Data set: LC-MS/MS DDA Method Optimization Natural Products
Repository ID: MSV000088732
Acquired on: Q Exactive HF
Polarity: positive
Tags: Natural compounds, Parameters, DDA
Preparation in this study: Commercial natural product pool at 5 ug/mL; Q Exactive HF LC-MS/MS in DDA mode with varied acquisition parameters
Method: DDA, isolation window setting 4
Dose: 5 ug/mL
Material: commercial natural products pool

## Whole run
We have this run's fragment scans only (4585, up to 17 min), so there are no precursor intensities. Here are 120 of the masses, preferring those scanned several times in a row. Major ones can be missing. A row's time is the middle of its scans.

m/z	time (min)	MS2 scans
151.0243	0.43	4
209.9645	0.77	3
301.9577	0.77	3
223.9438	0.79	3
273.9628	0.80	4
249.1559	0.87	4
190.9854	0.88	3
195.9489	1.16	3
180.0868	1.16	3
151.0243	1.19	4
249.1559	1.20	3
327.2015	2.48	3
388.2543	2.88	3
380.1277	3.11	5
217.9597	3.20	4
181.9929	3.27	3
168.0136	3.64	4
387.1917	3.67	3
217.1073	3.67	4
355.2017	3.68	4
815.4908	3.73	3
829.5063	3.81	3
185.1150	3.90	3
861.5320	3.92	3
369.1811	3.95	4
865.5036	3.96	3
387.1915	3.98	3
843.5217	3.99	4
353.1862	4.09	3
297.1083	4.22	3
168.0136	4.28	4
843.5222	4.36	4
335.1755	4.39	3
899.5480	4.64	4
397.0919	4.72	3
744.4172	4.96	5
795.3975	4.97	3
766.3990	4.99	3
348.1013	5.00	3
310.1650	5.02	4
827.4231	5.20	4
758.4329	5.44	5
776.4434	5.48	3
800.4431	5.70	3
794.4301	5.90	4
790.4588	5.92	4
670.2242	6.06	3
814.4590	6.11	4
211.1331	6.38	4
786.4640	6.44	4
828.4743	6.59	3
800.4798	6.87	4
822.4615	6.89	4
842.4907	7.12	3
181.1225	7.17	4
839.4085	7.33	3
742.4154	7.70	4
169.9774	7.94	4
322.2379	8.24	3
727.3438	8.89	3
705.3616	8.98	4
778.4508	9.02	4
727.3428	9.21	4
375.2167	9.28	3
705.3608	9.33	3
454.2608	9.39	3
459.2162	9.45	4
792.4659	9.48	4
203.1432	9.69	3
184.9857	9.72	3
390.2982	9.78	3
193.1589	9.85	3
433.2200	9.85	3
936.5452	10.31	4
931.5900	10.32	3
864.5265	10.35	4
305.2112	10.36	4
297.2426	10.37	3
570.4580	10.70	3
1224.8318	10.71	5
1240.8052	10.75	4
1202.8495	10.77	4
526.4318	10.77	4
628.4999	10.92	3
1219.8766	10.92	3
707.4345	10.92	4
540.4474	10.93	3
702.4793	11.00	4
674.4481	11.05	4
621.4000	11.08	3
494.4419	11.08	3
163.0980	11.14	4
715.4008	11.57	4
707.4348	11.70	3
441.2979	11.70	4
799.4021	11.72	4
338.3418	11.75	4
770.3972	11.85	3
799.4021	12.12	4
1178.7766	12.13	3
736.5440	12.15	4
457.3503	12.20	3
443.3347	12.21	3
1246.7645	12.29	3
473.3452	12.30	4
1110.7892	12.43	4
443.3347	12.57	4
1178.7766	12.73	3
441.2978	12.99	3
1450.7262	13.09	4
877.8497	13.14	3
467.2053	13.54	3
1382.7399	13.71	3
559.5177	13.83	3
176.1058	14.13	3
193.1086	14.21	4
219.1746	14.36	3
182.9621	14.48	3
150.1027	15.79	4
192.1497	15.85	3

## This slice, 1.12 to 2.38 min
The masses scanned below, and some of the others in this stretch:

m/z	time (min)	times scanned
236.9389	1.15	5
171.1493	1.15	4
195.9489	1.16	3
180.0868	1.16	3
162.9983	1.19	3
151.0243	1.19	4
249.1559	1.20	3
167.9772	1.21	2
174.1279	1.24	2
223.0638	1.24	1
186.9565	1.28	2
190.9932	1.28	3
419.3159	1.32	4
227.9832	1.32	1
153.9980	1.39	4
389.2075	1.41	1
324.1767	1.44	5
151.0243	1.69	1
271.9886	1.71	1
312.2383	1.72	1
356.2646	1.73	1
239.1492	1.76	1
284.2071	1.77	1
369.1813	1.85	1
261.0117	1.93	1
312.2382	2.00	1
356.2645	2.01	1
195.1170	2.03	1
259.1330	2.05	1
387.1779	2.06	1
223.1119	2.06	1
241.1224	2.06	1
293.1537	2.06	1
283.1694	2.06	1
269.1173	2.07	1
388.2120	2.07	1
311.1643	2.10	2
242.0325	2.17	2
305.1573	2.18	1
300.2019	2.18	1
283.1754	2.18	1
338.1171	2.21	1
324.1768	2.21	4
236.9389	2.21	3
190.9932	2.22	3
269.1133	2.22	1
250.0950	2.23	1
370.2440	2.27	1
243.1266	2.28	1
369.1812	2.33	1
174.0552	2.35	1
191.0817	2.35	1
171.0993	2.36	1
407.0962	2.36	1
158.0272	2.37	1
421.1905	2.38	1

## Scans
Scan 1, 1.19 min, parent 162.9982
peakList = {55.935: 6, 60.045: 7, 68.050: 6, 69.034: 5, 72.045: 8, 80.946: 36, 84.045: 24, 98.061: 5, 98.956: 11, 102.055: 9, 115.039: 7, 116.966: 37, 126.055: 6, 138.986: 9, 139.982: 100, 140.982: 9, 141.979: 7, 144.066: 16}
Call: Likely inorganic or metal-containing ion.

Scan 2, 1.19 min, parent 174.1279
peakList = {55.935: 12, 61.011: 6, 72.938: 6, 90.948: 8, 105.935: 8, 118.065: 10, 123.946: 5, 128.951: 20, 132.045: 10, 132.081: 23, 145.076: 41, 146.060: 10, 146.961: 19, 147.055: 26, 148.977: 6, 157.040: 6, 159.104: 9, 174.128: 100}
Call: Ion C12H16N+, likely [M+H]+ of C12H15N; structure open.

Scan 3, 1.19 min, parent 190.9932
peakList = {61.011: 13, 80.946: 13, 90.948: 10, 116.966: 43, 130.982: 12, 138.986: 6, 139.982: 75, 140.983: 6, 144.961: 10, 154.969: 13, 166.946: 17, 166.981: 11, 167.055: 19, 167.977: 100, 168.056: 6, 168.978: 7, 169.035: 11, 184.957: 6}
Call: Likely inorganic or metal-containing ion.

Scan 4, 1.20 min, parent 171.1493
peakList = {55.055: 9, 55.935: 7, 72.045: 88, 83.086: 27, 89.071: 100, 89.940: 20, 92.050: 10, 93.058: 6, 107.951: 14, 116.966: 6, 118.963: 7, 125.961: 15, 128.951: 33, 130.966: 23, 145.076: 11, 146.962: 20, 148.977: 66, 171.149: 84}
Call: [M+H]+ of C9H18N2O; best candidate, uncertain: 3-Cyclohexyl-1,1-dimethylurea, CN(C)C(=O)NC1CCCCC1.
Annotated peaks: 55.055 = C4H7+ | 72.045 = C3H6NO+ (loss of C6H13N) | 83.086 = C6H11+ (loss of C3H8N2O) | 89.071 = C3H9N2O+ (loss of C6H10) | 92.050 = C6H6N+ | 171.149 = C9H19N2O+ (precursor)
Structure candidates for C9H18N2O [M+H]+, most likely first: 0.52 3-Cyclohexyl-1,1-dimethylurea, CN(C)C(=O)NC1CCCCC1 | 0.48 something else

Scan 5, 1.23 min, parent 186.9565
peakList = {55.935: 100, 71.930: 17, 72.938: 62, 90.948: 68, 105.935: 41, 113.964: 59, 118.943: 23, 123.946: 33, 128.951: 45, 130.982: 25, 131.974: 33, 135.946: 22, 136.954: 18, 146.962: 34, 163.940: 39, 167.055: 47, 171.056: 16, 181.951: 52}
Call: Likely inorganic or metal-containing ion.

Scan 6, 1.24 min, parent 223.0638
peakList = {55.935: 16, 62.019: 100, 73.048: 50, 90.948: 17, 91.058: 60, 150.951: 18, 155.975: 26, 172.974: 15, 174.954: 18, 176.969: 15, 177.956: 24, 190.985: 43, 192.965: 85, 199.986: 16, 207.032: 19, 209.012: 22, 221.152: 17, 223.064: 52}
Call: No confident formula. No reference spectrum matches.

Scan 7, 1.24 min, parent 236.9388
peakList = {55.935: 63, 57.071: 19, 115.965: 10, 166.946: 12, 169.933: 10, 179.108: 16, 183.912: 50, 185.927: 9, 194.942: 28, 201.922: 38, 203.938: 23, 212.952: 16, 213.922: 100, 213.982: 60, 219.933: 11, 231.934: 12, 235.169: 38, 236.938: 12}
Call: Likely inorganic or metal-containing ion.

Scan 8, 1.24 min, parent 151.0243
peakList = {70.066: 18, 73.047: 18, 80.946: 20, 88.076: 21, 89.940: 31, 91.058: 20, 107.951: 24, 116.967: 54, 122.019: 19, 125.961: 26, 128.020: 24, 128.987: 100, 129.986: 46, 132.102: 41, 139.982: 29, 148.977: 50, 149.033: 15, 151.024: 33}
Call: No confident formula. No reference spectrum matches.

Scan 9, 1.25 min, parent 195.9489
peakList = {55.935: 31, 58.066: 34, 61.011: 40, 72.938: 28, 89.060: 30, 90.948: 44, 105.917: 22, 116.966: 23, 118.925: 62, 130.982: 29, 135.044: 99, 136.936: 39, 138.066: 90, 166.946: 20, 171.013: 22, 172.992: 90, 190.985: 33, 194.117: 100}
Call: Likely inorganic or metal-containing ion. A better scan would help confirm this.

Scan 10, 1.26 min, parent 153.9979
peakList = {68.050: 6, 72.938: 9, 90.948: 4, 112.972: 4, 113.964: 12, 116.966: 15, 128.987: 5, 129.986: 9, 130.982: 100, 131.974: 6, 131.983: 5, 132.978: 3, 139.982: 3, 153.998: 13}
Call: Likely inorganic or metal-containing ion.

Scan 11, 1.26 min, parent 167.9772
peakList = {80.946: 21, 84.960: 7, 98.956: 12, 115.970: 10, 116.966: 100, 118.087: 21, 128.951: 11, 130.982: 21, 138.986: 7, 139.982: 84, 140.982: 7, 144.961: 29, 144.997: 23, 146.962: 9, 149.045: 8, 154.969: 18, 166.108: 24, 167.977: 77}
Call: Likely inorganic or metal-containing ion.

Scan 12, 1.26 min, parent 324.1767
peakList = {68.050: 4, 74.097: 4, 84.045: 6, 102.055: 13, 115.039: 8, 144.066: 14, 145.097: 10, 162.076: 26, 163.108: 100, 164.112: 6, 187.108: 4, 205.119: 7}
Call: Ion C12H26N3O7+, likely [M+H]+ of C12H25N3O7; structure open. Class: Organooxygen compounds.
Annotated peaks: 74.097 = C4H12N+ | 84.045 = C4H6NO+ | 102.055 = C4H8NO2+ | 115.039 = C5H7O3+ | 144.066 = C6H10NO3+ | 145.097 = C6H13N2O2+ | 162.076 = C6H12NO4+ | 163.108 = C6H15N2O3+ | 205.119 = C8H17N2O4+
Structure candidates for C12H25N3O7 [M+H]+, most likely first: 0.27 4-O-(6-Amino-6-deoxy-glucopyranosyl)-2-deoxy-streptamine, NCC1OC(OC2C(N)CC(N)C(O)C2O)C(O)C(O)C1O | 0.21 Paromamine, NC1CC(N)C(OC2OC(CO)C(O)C(O)C2N)C(O)C1O | 0.10 Tobramycin, fragment AB or degraded, NC1CC(N)C(OC2OC(CO)C(O)C(N)C2O)C(O)C1O | 0.42 something else

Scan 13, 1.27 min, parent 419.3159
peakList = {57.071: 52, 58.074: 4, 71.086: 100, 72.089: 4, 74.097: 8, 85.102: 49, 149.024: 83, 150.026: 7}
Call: Ion C26H43O4+, likely [M+H]+ of C26H42O4; structure open.
Annotated peaks: 57.071 = C4H9+ | 71.086 = C5H11+ | 85.102 = C6H13+ | 149.024 = C8H5O3+

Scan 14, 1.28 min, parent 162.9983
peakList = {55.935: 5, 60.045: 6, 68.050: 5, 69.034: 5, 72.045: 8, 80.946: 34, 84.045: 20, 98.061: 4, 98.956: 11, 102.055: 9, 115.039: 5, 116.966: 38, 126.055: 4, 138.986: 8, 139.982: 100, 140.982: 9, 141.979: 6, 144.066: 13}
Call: Likely inorganic or metal-containing ion.

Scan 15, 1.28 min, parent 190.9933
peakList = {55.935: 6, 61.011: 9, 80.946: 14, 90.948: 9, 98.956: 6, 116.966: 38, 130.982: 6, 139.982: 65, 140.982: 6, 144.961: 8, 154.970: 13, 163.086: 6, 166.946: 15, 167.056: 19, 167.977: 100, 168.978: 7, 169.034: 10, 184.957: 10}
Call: Likely inorganic or metal-containing ion.

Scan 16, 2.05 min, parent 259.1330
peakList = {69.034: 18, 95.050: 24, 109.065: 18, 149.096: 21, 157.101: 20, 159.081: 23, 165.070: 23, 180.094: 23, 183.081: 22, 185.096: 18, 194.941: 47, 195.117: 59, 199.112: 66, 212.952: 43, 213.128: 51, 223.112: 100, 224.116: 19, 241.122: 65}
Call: Composition C16H19O3+; not identified further.
Annotated peaks: 69.034 = C4H5O+ | 95.050 = C6H7O+ | 109.065 = C7H9O+ | 149.096 = C10H13O+ | 157.101 = C12H13+ | 159.081 = C11H11O+ | 165.070 = C13H9+ | 180.094 = C14H12+• | 183.081 = C13H11O+ (loss of C3H8O2) | 185.096 = C13H13O+ (loss of C3H6O2) | 195.117 = C15H15+ (loss of CH2O2 + H2O) | 199.112 = C14H15O+ (loss of C2H4O2) | 213.128 = C15H17O+ (loss of CH2O2) | 223.112 = C16H15O+ (loss of 2 H2O) | 241.122 = C16H17O2+ (loss of H2O)

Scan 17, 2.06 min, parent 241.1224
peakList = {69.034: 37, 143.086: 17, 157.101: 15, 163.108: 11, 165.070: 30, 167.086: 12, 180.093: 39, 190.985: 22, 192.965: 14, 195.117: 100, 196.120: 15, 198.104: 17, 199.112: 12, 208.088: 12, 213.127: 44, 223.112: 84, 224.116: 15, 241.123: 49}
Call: Composition C16H17O2+; not identified further.
Annotated peaks: 69.034 = C4H5O+ | 143.086 = C11H11+ (loss of C5H6O2) | 157.101 = C12H13+ (loss of C4H4O2) | 165.070 = C13H9+ (loss of C3H8O2) | 167.086 = C13H11+ (loss of C3H6O2) | 180.093 = C14H12+• | 195.117 = C15H15+ (loss of CH2O2) | 198.104 = C14H14O+• | 199.112 = C14H15O+ (loss of C2H2O) | 208.088 = C15H12O+• | 213.127 = C15H17O+ (loss of CO) | 223.112 = C16H15O+ (loss of H2O) | 241.123 = C16H17O2+ (precursor)

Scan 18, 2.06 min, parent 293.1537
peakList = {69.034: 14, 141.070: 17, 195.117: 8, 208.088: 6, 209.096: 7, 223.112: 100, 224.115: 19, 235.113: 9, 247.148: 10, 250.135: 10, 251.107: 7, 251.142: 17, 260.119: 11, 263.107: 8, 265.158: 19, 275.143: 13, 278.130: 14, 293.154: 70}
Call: Composition C20H21O2+; not identified further.
Annotated peaks: 69.034 = C4H5O+ | 141.070 = C11H9+ | 195.117 = C15H15+ (loss of C5H6O2) | 209.096 = C15H13O+ (loss of C5H8O) | 223.112 = C16H15O+ (loss of C4H6O) | 235.113 = C17H15O+ (loss of C3H6O) | 247.148 = C19H19+ (loss of CH2O2) | 250.135 = C18H18O+• | 251.107 = C17H15O2+ (loss of C3H6) | 260.119 = C19H16O+• | 263.107 = C18H15O2+ (loss of C2H6) | 265.158 = C19H21O+ (loss of CO) | 275.143 = C20H19O+ (loss of H2O) | 278.130 = C19H18O2+• | 293.154 = C20H21O2+ (precursor)

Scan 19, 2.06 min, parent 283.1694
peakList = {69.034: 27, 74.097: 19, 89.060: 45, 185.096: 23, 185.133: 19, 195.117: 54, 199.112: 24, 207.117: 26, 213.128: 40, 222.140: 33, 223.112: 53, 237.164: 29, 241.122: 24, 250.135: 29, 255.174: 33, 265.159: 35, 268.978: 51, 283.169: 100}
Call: Composition C19H23O2+; not identified further.
Annotated peaks: 69.034 = C4H5O+ | 185.096 = C13H13O+ (loss of C6H10O) | 185.133 = C14H17+ (loss of C5H6O2) | 195.117 = C15H15+ (loss of C4H8O2) | 199.112 = C14H15O+ (loss of C5H8O) | 207.117 = C16H15+ (loss of C3H8O2) | 213.128 = C15H17O+ (loss of C4H6O) | 222.140 = C17H18+• | 223.112 = C16H15O+ (loss of C3H8O) | 237.164 = C18H21+ (loss of CH2O2) | 241.122 = C16H17O2+ (loss of C3H6) | 250.135 = C18H18O+• | 255.174 = C18H23O+ (loss of CO) | 265.159 = C19H21O+ (loss of H2O) | 283.169 = C19H23O2+ (precursor)

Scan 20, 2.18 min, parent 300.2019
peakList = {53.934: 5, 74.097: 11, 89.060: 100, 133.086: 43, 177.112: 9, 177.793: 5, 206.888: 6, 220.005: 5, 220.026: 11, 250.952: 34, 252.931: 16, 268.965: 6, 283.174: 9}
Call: Composition C12H30NO7+; not identified further. Another ion of the same compound would help confirm this.
Annotated peaks: 89.060 = C4H9O2+ | 133.086 = C6H13O3+

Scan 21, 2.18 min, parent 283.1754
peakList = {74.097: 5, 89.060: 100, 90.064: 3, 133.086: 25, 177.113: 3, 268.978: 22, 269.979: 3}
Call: Best structure, with high confidence: Hexaethylene glycol, OCCOCCOCCOCCOCCOCCO (C12H26O7, [M+H]+).
Annotated peaks: 89.060 = C4H9O2+ (piece *CCOCCO) | 133.086 = C6H13O3+ (piece *CCOCCOCCO)
Structure candidates for C12H26O7 [M+H]+, most likely first: 0.91 Hexaethylene glycol, OCCOCCOCCOCCOCCOCCO | 0.09 something else

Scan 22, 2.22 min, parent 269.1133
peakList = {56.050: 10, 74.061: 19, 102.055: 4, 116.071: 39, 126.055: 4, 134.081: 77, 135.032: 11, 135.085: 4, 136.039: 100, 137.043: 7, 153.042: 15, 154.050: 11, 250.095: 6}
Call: Ion C12H17N2O5+, likely [M+H]+ of C12H16N2O5; structure open.
Annotated peaks: 56.050 = C3H6N+ | 74.061 = C3H8NO+ | 116.071 = C5H10NO2+ | 134.081 = C5H12NO3+ | 135.032 = C7H5NO2+• | 136.039 = C7H6NO2+ | 153.042 = C7H7NO3+• | 154.050 = C7H8NO3+
Structure candidates for C12H16N2O5 [M+H]+, most likely first: 0.20 COC(=O)C(NC(=O)c1cccc(N)c1O)C(C)O (in silico) | 0.80 something else

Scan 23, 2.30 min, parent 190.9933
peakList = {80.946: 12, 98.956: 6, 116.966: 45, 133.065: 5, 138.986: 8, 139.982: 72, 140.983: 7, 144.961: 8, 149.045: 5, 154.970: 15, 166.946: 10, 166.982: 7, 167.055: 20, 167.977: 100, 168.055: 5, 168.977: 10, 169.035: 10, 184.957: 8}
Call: Likely inorganic or metal-containing ion.

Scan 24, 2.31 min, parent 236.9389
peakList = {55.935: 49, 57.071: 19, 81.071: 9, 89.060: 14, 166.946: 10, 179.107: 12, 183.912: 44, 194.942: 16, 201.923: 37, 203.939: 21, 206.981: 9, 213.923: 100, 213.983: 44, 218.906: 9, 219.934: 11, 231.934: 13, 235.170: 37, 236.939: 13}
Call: Likely inorganic or metal-containing ion.

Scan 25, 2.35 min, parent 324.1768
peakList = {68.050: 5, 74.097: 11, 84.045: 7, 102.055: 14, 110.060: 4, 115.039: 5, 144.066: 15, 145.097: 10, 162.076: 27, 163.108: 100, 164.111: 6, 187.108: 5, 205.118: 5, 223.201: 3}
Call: Ion C12H26N3O7+, likely [M+H]+ of C12H25N3O7; structure open.
Annotated peaks: 68.050 = C4H6N+ | 74.097 = C4H12N+ | 84.045 = C4H6NO+ | 102.055 = C4H8NO2+ | 115.039 = C5H7O3+ | 144.066 = C6H10NO3+ | 145.097 = C6H13N2O2+ | 162.076 = C6H12NO4+ | 163.108 = C6H15N2O3+ | 187.108 = C8H15N2O3+ | 205.118 = C8H17N2O4+
Structure candidates for C12H25N3O7 [M+H]+, most likely first: 0.27 4-O-(6-Amino-6-deoxy-glucopyranosyl)-2-deoxy-streptamine, NCC1OC(OC2C(N)CC(N)C(O)C2O)C(O)C(O)C1O | 0.21 Paromamine, NC1CC(N)C(OC2OC(CO)C(O)C(O)C2N)C(O)C1O | 0.10 Tobramycin, fragment AB or degraded, NC1CC(N)C(OC2OC(CO)C(O)C(N)C2O)C(O)C1O | 0.42 something else

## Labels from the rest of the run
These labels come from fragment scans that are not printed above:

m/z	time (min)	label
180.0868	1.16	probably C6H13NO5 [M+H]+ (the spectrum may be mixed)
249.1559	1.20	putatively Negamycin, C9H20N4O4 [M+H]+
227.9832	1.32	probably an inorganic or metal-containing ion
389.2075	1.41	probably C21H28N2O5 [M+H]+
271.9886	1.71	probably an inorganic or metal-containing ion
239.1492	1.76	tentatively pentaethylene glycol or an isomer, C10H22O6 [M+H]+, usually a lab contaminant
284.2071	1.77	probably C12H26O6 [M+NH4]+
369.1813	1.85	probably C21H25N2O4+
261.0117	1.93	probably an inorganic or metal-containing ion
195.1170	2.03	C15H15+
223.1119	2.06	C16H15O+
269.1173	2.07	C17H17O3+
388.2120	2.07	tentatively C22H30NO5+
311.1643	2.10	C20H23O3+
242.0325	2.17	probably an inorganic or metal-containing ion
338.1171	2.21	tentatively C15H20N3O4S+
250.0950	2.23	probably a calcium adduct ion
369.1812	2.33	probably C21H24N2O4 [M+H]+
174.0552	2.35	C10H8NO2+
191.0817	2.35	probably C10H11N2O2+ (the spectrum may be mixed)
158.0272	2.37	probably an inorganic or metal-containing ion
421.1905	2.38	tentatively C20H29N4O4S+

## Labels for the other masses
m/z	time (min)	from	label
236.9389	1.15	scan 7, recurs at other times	probably an inorganic or metal-containing ion (perhaps background, or a peak's tail)
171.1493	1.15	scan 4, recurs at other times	tentatively 3-Cyclohexyl-1,1-dimethylurea, C9H18N2O [M+H]+ (perhaps background, or a peak's tail)
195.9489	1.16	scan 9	probably an inorganic or metal-containing ion
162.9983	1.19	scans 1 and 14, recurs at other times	probably an inorganic or metal-containing ion (perhaps background, or a peak's tail)
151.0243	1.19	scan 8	unknown
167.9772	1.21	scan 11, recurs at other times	probably an inorganic or metal-containing ion (perhaps background, or a peak's tail)
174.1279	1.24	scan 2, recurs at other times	probably C12H15N [M+H]+ (perhaps background, or a peak's tail)
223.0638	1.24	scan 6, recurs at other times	unknown (perhaps background, or a peak's tail)
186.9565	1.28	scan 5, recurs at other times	probably an inorganic or metal-containing ion (perhaps background, or a peak's tail)
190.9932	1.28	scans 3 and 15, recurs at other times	probably an inorganic or metal-containing ion (perhaps background, or a peak's tail)
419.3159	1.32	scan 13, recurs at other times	probably C26H42O4 [M+H]+ (perhaps background, or a peak's tail)
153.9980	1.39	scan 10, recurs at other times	probably an inorganic or metal-containing ion (perhaps background, or a peak's tail)
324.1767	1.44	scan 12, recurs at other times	probably C12H25N3O7 [M+H]+ (perhaps background, or a peak's tail)
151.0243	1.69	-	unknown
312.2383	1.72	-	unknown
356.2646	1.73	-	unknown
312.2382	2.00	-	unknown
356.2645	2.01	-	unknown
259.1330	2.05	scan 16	C16H19O3+
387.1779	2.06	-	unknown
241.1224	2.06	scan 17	C16H17O2+
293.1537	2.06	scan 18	C20H21O2+
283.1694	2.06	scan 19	C19H23O2+
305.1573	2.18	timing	probably [M+Na]+ of the molecule that gives 283.1754 (Hexaethylene glycol), usually a lab contaminant
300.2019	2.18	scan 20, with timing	probably [M+NH4]+ of the molecule that gives 283.1754 (Hexaethylene glycol), usually a lab contaminant
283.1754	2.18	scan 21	Hexaethylene glycol, C12H26O7 [M+H]+, usually a lab contaminant
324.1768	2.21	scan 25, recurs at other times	probably C12H25N3O7 [M+H]+ (perhaps background, or a peak's tail)
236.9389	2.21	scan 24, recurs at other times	probably an inorganic or metal-containing ion (perhaps background, or a peak's tail)
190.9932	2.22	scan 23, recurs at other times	probably an inorganic or metal-containing ion (perhaps background, or a peak's tail)
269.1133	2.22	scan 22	probably C12H16N2O5 [M+H]+
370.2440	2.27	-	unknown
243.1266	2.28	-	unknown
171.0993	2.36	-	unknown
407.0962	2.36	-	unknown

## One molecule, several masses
- At 2.18 min, 3 masses probably come from one molecule, Hexaethylene glycol (C12H26O7), usually a lab contaminant: 283.1754 [M+H]+, 305.1573 [M+Na]+ and 300.2019 [M+NH4]+.